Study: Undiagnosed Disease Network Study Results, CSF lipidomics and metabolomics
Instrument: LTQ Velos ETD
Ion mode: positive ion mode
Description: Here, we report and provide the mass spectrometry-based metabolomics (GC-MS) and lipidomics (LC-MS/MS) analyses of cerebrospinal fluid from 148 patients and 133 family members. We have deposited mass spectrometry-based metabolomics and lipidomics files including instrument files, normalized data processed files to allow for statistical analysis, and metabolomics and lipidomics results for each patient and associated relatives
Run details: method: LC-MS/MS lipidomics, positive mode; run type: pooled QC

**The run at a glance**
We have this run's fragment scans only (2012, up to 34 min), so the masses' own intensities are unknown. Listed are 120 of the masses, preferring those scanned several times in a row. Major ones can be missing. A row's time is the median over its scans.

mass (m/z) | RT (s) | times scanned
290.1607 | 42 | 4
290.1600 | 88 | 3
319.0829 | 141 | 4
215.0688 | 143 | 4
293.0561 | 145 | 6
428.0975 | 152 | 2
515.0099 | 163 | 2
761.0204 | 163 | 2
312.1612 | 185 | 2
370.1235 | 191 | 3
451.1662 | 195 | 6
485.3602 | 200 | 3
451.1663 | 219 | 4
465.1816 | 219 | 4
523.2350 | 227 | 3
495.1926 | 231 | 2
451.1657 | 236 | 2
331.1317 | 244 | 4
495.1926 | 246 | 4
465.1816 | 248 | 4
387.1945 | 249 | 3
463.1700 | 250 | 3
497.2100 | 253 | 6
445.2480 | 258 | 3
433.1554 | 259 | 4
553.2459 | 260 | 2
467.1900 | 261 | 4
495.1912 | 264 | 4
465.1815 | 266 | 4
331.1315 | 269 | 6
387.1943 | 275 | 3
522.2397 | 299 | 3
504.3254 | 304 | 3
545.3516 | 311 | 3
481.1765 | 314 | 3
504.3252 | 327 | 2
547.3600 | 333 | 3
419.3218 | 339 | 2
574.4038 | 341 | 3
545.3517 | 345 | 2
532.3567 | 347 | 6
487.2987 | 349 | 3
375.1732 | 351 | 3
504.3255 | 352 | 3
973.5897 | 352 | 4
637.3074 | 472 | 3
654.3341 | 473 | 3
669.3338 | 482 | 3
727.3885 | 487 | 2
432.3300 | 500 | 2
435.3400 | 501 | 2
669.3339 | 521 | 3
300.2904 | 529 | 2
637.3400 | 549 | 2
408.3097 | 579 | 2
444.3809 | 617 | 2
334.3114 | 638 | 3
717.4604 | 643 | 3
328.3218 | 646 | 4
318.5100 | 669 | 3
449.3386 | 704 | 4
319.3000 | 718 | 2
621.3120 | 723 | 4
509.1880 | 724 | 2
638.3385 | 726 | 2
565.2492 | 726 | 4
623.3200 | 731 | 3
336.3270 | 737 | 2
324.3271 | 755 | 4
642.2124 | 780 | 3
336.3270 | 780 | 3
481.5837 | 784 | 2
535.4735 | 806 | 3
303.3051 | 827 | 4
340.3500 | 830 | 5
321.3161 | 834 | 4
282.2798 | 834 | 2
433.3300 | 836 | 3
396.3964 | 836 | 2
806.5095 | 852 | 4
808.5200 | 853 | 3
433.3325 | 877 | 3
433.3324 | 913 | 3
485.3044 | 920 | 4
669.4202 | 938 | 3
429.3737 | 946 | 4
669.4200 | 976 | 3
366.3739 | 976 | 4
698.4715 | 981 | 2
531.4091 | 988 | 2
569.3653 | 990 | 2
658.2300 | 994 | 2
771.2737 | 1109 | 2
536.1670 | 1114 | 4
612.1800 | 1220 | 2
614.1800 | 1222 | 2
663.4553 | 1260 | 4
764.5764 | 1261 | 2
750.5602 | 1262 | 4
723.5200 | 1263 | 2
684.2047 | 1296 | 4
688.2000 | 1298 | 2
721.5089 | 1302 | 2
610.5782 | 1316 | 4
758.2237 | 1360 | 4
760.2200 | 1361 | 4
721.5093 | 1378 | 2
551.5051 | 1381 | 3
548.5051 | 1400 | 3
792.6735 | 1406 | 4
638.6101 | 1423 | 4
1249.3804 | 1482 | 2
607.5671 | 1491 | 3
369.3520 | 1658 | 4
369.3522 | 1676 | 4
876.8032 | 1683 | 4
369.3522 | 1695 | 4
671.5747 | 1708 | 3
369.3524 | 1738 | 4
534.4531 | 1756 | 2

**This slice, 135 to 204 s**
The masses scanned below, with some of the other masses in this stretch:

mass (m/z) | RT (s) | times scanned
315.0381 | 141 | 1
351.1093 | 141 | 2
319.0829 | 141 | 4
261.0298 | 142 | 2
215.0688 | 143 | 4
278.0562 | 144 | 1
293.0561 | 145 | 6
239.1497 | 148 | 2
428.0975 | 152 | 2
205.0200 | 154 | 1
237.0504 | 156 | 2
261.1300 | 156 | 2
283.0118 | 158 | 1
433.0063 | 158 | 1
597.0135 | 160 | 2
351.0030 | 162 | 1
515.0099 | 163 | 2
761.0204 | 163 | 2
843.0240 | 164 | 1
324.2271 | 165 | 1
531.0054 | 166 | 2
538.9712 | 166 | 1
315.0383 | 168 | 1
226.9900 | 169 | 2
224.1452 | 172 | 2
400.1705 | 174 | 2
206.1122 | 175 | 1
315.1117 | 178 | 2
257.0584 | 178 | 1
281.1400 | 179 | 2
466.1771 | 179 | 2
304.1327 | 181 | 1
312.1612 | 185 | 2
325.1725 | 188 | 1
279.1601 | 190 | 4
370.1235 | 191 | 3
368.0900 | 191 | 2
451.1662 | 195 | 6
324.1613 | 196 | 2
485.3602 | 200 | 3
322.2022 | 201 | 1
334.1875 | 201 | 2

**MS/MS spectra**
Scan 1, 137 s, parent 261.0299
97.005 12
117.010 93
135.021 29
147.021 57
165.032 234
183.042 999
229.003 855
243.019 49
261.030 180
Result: Likely metal adduct ion.

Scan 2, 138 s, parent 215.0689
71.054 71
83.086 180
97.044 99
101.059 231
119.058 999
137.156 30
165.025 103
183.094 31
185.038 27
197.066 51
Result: Ion formula probably C11H12NaO3+. This scan alone may not settle the call. Some main peaks are unassigned, so the spectrum may be mixed.

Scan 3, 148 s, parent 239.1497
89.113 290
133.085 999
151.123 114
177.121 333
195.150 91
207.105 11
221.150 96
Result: Ion formula C10H23O6+; adduct and structure open. This scan alone may not settle the call.

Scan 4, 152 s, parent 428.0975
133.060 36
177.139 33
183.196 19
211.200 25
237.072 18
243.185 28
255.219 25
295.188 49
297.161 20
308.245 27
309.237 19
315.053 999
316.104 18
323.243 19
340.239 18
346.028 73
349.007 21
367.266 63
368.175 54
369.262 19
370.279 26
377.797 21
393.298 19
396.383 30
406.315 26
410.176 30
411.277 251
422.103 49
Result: Ion formula probably C21H23BrN3O2+. This scan alone may not settle the call.

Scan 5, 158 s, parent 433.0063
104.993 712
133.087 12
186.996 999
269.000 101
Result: Likely salt cluster ion: C10H15O10Na6+.

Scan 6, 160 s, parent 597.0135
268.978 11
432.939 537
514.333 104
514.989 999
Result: Likely inorganic or metal-containing ion.

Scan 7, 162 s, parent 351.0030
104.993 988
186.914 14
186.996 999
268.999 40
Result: Likely salt cluster ion: C8H12O8Na5+.

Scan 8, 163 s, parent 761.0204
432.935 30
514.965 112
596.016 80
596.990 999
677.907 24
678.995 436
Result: Likely salt cluster ion: C18H27O18Na10+. This scan alone may not settle the call.

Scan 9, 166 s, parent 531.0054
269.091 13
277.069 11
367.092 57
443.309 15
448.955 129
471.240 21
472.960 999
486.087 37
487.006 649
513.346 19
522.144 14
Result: Likely inorganic or metal-containing ion. This scan alone may not settle the call.

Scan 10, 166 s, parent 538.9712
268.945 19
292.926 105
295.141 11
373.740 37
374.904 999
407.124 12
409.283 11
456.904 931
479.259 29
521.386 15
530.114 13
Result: Likely inorganic or metal-containing ion.

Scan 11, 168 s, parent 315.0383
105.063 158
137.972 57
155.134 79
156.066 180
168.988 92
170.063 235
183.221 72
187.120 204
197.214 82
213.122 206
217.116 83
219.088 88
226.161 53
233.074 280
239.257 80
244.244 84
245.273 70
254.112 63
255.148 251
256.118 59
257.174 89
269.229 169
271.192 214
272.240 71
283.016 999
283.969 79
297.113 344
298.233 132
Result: Ion formula probably C7H18NaO8P2+. This scan alone may not settle the call.

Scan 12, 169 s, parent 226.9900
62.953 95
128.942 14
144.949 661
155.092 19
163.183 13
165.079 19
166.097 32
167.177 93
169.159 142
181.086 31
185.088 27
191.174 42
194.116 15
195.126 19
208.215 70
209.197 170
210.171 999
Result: Likely inorganic or metal-containing ion. This scan alone may not settle the call.

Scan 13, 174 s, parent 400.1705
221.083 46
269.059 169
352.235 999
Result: Ion formula C21H26N3O3S+; adduct and structure open. This scan alone may not settle the call.

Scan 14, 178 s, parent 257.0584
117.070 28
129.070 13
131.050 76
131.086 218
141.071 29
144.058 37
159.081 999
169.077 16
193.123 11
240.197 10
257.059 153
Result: Precursor loses H3PO4 to 159.081. By mass alone: 131.086 C10H11+. Candidate ion formulas, none certain: C11H14O5P+ 0.26; C12H14ClO4+ 0.11. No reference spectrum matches.

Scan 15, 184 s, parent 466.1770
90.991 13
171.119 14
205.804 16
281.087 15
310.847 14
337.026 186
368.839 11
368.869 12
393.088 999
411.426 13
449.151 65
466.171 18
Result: Candidate ion formulas, none certain: C28H24N3O4+ 0.84. If C28H24N3O4+: fragment formulas: 449.151 C28H21N2O4+, 393.088 C24H13N2O4+. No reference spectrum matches.

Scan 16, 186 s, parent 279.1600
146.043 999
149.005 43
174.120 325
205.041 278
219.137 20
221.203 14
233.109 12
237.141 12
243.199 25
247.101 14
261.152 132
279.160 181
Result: Ion formula C16H23O4+; adduct and structure open. This scan alone may not settle the call. Some main peaks are unassigned, so the spectrum may be mixed.

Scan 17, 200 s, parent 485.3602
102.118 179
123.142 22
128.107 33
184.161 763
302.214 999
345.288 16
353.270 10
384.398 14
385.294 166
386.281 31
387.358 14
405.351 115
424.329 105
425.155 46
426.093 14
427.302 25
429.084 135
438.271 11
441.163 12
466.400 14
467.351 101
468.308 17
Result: Ion formula C26H49N2O6+; adduct and structure open. This scan alone may not settle the call. Some main peaks are unassigned, so the spectrum may be mixed.

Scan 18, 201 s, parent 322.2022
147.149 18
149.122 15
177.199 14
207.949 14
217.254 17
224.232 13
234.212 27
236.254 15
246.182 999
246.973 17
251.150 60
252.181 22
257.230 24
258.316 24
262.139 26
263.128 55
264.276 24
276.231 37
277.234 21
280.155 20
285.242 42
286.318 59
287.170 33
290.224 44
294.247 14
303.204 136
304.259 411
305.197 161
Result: Ion formula C18H28NO4+; adduct and structure open.

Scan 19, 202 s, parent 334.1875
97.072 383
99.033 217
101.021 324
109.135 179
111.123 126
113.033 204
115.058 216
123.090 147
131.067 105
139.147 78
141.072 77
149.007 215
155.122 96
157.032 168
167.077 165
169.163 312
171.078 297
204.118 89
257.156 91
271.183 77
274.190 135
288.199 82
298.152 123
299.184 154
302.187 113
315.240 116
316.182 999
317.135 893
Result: Ion formula probably C15H28NO7+. This scan alone may not settle the call. Some main peaks are unassigned, so the spectrum may be mixed.

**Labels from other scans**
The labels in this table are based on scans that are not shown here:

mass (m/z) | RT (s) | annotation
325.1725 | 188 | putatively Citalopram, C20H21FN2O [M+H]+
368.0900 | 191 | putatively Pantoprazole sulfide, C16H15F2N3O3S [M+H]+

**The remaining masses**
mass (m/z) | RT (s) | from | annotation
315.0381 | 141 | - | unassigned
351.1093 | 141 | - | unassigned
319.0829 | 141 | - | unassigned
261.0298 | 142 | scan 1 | probably a metal adduct ion
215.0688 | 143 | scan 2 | tentatively C11H12NaO3+ (the spectrum may be mixed)
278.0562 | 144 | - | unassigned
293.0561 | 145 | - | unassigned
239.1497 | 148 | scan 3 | probably C10H23O6+
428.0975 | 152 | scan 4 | tentatively C21H23BrN3O2+
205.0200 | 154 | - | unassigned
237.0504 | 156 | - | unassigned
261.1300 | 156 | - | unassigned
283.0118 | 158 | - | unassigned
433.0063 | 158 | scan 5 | probably a salt cluster ion
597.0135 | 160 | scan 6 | probably an inorganic or metal-containing ion
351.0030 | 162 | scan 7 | probably a salt cluster ion
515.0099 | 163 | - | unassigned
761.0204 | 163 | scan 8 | probably a salt cluster ion
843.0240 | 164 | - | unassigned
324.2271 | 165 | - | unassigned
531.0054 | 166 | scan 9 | probably an inorganic or metal-containing ion
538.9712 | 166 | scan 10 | probably an inorganic or metal-containing ion
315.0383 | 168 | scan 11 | tentatively C7H18NaO8P2+
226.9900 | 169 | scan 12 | probably an inorganic or metal-containing ion
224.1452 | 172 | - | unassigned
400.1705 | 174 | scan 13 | probably C21H26N3O3S+
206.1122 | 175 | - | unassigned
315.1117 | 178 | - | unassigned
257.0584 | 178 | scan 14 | unassigned
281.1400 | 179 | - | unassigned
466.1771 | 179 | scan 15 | unassigned
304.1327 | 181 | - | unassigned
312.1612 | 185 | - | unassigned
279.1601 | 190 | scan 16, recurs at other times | probably C16H23O4+ (the spectrum may be mixed) (perhaps background, or a peak's tail)
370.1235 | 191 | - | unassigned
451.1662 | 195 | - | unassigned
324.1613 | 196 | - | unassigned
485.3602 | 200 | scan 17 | probably C26H49N2O6+ (the spectrum may be mixed)
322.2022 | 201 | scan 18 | probably C18H28NO4+
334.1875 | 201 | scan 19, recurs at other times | tentatively C15H28NO7+ (the spectrum may be mixed) (perhaps background, or a peak's tail)